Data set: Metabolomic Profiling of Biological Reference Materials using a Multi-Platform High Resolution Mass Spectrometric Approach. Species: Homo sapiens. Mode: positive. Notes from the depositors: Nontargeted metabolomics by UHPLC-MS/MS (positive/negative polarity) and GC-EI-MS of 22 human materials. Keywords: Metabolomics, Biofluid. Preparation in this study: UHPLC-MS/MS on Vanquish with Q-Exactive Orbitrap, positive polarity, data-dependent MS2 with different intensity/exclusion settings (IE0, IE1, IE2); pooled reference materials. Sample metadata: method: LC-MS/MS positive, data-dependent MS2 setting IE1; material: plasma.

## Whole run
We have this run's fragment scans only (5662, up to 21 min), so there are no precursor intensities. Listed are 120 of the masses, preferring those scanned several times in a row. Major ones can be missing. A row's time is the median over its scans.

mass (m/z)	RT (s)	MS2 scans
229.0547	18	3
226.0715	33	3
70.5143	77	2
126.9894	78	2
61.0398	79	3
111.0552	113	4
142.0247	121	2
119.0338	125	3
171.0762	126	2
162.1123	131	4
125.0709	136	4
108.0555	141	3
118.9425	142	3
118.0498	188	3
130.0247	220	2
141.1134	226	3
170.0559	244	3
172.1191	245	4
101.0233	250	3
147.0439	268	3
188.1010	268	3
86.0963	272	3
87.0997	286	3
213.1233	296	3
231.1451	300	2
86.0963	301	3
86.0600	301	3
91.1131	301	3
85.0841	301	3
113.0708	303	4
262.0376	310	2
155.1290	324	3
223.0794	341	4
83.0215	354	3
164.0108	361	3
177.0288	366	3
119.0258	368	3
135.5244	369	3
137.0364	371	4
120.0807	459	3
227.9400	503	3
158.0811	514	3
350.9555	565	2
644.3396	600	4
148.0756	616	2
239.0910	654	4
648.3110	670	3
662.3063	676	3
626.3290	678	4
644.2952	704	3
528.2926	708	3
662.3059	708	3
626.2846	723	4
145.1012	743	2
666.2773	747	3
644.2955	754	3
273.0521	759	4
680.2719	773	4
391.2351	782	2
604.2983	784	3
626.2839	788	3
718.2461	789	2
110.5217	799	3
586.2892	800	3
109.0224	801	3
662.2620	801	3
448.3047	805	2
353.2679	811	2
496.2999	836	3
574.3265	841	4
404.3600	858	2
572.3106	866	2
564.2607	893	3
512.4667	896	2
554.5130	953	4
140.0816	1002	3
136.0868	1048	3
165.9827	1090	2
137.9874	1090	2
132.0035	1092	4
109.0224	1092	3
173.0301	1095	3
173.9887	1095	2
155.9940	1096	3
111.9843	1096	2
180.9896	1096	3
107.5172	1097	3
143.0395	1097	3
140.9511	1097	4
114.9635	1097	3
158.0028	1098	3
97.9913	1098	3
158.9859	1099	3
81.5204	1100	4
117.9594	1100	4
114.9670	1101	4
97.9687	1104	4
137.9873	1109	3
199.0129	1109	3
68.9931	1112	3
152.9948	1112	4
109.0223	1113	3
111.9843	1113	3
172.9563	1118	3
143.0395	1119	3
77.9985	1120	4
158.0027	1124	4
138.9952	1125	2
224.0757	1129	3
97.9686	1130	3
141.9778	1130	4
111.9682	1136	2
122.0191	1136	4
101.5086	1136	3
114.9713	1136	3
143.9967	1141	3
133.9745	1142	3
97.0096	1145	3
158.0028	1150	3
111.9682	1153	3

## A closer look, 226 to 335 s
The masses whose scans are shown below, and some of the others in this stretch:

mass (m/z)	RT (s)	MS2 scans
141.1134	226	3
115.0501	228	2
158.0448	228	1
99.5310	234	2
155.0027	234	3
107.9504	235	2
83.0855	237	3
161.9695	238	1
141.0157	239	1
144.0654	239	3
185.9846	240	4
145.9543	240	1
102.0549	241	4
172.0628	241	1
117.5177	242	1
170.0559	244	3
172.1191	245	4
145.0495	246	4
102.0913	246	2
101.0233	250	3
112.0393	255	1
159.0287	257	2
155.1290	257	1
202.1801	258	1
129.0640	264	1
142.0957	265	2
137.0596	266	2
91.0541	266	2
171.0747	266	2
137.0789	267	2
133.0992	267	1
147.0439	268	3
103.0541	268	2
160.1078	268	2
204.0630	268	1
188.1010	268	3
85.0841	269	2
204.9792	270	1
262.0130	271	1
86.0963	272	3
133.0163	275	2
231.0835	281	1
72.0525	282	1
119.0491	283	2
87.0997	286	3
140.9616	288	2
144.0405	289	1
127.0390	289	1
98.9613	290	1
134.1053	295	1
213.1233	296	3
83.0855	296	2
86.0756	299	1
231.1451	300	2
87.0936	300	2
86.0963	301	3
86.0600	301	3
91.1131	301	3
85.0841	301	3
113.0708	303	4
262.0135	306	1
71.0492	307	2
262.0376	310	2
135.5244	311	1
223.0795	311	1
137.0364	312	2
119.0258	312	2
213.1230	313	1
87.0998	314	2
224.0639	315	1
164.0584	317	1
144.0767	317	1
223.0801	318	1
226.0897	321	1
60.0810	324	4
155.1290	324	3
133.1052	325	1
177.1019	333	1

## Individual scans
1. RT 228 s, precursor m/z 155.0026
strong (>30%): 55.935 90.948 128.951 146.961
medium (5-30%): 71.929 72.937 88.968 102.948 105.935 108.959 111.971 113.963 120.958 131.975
Likely inorganic or metal-containing ion. Confidence 0.80.

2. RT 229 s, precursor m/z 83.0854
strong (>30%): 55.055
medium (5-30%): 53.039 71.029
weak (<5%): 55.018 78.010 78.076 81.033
The ion is C6H11+. Confidence 1.00.
Peaks: m/z 55.055 C4H7+ loss of C2H4; m/z 53.039 C4H5+ loss of C2H6

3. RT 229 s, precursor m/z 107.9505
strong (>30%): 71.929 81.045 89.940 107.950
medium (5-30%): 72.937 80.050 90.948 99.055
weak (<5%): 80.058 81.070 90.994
Likely inorganic or metal-containing ion. Confidence 0.80.

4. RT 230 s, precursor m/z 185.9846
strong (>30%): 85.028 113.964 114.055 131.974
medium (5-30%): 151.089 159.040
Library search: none. No formula scored well.

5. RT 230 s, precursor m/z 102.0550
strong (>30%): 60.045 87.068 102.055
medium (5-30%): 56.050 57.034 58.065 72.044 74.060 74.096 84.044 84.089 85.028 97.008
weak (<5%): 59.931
Likely formula C4H7NO2 ([M+H]+, ion C4H8NO2+).

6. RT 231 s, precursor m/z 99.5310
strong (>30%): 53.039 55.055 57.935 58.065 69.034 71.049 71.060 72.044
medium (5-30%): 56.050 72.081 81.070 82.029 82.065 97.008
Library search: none. No formula scored well.

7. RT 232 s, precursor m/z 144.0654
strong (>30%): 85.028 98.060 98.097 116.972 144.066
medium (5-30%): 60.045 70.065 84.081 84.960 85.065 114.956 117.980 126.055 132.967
The ion is C6H10NO3+.

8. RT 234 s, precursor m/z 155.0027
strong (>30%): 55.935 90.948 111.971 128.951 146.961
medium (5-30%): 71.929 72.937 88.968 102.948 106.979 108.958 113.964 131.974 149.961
Likely inorganic or metal-containing ion. Confidence 0.80.

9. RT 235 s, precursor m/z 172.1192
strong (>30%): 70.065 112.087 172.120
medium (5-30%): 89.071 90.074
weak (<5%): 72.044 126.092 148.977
Likely formula C6H13N5O ([M+H]+, ion C6H14N5O+). Confidence 0.87.
Peaks: m/z 172.120 C6H14N5O+ (precursor); m/z 112.087 C5H10N3+ loss of CH4N2O; m/z 89.071 C3H9N2O+ loss of C3H5N3; m/z 72.044 C3H6NO+; m/z 70.065 C4H8N+

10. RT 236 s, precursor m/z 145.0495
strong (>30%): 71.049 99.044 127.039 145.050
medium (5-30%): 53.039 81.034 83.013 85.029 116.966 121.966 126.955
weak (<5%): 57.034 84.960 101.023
The ion is C6H9O4+. Confidence 1.00.
Peaks: m/z 145.050 C6H9O4+ (precursor); m/z 127.039 C6H7O3+ loss of H2O; m/z 101.023 C4H5O3+ loss of C2H4O; m/z 99.044 C5H7O2+ loss of CH2O2; m/z 85.029 C4H5O2+ loss of C2H4O2; m/z 83.013 C4H3O2+ loss of C2H6O2; m/z 81.034 C5H5O+ loss of CH2O2 + H2O; m/z 71.049 C4H7O+ loss of C2H2O3; m/z 57.034 C3H5O+ loss of C3H4O3; m/z 53.039 C4H5+ loss of C2H4O4

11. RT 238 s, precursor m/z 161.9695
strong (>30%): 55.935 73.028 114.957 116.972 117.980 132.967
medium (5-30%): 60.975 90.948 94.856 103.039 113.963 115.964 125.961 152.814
Likely inorganic or metal-containing ion. Confidence 0.80.

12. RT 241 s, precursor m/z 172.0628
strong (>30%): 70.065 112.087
Likely formula C7H10ClN3 ([M+H]+, ion C7H11ClN3+). Confidence 0.80.
Peaks: m/z 112.087 C5H10N3+ loss of C2HCl; m/z 70.065 C4H8N+
Structure candidates for C7H10ClN3 [M+H]+, most likely first: Crimidine, Cc1cc(N(C)C)nc(Cl)n1, p=0.14; other, p=0.86

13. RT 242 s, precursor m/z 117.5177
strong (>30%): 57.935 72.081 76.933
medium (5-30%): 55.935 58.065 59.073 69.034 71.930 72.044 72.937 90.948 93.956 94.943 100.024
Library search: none. No formula scored well.

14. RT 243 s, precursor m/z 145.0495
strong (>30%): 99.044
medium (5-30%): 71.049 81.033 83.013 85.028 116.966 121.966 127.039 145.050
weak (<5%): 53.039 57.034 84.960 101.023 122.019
The ion is C6H9O4+. Confidence 1.00.
Peaks: m/z 145.050 C6H9O4+ (precursor); m/z 127.039 C6H7O3+ loss of H2O; m/z 99.044 C5H7O2+ loss of CH2O2; m/z 85.028 C4H5O2+ loss of C2H4O2; m/z 83.013 C4H3O2+ loss of C2H6O2; m/z 81.033 C5H5O+ loss of CH2O2 + H2O; m/z 71.049 C4H7O+ loss of C2H2O3; m/z 57.034 C3H5O+ loss of C3H4O3; m/z 53.039 C4H5+ loss of C2H4O4

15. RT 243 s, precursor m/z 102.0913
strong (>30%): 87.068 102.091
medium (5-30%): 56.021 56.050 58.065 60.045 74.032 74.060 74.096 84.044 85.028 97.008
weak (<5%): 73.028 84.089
The ion is C5H12NO+. Confidence 1.00.
Peaks: m/z 102.091 C5H12NO+ (precursor); m/z 74.096 C4H12N+ loss of CO; m/z 74.060 C3H8NO+ loss of C2H4; m/z 60.045 C2H6NO+ loss of C3H6; m/z 58.065 C3H8N+ loss of C2H4O; m/z 56.050 C3H6N+ loss of C2H6O

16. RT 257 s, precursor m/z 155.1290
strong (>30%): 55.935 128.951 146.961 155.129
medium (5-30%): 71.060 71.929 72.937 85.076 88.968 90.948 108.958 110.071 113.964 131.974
Tentative composition C7H15N4+. Some main peaks are unassigned, so the spectrum may be mixed.

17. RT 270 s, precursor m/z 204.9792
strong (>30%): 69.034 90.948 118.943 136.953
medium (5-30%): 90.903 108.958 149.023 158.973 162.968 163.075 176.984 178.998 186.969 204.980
Likely inorganic or metal-containing ion. Confidence 0.80.

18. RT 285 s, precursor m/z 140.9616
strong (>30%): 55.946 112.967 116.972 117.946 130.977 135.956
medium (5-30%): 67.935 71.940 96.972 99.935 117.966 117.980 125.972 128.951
Likely inorganic or metal-containing ion. Confidence 0.80.

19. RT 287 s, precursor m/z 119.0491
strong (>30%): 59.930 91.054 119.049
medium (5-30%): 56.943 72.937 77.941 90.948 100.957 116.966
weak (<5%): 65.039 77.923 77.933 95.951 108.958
The ion is C8H7O+. May be an in-source fragment.

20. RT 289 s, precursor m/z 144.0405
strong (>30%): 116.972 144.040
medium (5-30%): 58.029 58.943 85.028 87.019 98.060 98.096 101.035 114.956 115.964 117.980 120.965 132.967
Likely formula C4H5N3O3 ([M+H]+, ion C4H6N3O3+).

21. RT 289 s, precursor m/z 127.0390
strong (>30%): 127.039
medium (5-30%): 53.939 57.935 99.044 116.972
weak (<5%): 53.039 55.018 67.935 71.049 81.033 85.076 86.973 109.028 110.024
The ion is C6H7O3+.

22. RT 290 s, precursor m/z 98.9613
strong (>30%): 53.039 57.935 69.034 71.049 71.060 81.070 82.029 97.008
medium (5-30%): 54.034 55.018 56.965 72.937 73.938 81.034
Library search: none. No formula scored well.

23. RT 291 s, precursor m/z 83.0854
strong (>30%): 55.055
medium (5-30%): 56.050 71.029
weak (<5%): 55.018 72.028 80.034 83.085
The ion is C6H11+. This scan alone may not settle the call. Confidence 0.98.
Peaks: m/z 83.085 C6H11+ (precursor); m/z 55.055 C4H7+ loss of C2H4
Structure candidates for C6H12O [M+H-H2O]+, most likely first: 3-Hexen-1-ol, CCC=CCCO, p=0.33; 1-hexen-3-ol, C=CC(O)CCC, p=0.07; Cyclohexanol, OC1CCCCC1, p=0.06; other, p=0.54

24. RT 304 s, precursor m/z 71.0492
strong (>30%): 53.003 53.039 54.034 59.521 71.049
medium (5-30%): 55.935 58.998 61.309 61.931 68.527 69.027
Tentative composition C4H7O+. This scan alone may not settle the call.

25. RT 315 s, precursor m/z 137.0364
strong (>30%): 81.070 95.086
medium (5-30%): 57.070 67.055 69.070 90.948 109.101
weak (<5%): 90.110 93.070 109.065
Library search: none. No formula scored well. Neutral losses: HPO3 to 57.070. By mass alone: 69.070 C5H9+, 57.070 C4H9+.

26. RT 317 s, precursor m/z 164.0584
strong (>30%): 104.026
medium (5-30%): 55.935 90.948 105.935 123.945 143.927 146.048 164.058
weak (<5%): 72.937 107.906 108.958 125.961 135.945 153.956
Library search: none. Candidate ion formulas, none certain: C5H11ClN3O+ 0.09. Neutral losses: H2O to 146.048.

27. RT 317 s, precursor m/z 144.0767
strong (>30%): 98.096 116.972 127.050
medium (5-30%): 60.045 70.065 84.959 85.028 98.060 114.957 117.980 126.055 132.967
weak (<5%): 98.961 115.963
The ion is C5H10N3O2+.

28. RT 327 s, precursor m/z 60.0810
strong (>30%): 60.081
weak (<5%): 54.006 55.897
Tentative composition C3H10N+. May be an in-source fragment.

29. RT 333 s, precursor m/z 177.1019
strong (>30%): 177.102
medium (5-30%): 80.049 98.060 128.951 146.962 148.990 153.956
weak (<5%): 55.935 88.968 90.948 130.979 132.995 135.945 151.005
Tentative composition C10H13N2O+.

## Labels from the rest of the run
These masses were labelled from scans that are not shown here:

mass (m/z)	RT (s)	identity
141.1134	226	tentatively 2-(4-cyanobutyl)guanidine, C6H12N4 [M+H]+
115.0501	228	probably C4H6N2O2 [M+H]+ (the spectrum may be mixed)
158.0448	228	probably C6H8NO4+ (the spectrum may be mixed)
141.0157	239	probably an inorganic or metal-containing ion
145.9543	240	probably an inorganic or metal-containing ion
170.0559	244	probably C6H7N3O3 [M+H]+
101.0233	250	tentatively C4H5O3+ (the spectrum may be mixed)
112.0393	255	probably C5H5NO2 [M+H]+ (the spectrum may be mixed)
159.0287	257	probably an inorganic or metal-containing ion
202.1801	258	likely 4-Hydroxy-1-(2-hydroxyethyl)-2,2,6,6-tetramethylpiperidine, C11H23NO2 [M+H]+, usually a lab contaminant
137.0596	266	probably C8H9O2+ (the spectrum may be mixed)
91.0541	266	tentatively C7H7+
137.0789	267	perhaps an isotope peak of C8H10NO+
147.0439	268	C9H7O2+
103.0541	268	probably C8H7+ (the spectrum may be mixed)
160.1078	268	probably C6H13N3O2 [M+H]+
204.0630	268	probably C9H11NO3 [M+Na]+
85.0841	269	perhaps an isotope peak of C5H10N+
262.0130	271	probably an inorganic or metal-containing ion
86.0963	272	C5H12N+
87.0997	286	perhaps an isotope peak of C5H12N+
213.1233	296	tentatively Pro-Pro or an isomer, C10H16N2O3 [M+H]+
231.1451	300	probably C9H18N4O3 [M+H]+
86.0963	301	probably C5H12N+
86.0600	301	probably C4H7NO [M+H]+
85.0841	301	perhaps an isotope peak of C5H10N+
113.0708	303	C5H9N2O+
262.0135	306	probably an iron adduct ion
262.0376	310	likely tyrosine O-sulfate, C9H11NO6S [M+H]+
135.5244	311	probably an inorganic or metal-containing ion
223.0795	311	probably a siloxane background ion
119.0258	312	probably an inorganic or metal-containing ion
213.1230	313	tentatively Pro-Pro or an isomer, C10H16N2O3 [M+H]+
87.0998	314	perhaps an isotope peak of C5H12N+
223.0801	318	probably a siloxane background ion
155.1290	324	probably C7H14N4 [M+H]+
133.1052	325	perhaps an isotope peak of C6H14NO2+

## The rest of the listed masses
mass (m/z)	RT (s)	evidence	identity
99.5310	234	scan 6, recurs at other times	not assigned (perhaps background, or a peak's tail)
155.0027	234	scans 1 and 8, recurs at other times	probably an inorganic or metal-containing ion (perhaps background, or a peak's tail)
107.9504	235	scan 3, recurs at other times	probably an inorganic or metal-containing ion (perhaps background, or a peak's tail)
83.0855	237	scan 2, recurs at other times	C6H11+ (perhaps background, or a peak's tail)
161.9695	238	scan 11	probably an inorganic or metal-containing ion
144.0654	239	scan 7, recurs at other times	probably C6H10NO3+ (perhaps background, or a peak's tail)
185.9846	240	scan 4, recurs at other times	not assigned (perhaps background, or a peak's tail)
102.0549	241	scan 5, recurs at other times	probably C4H7NO2 [M+H]+ (perhaps background, or a peak's tail)
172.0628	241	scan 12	probably C7H10ClN3 [M+H]+
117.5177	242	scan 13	not assigned
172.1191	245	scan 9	probably C6H13N5O [M+H]+
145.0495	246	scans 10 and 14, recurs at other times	C6H9O4+ (perhaps background, or a peak's tail)
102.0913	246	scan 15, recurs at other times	C5H12NO+ (perhaps background, or a peak's tail)
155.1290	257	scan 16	tentatively C7H15N4+ (the spectrum may be mixed)
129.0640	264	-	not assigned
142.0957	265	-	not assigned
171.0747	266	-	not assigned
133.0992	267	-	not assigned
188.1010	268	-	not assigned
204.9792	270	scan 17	probably an inorganic or metal-containing ion
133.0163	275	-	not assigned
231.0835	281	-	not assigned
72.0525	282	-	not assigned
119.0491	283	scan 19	probably C8H7O+
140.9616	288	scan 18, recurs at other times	probably an inorganic or metal-containing ion (perhaps background, or a peak's tail)
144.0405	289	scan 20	probably C4H5N3O3 [M+H]+
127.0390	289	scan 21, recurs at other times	probably C6H7O3+ (perhaps background, or a peak's tail)
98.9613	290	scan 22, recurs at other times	not assigned (perhaps background, or a peak's tail)
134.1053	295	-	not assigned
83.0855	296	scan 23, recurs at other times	probably C6H11+ (perhaps background, or a peak's tail)
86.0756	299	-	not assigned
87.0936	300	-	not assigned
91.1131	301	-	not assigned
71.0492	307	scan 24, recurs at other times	tentatively C4H7O+ (perhaps background, or a peak's tail)
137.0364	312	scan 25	not assigned
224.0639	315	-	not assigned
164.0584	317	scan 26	not assigned
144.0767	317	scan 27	probably C5H10N3O2+
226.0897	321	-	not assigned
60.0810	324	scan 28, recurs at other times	tentatively C3H10N+ (perhaps background, or a peak's tail)
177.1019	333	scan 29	tentatively C10H13N2O+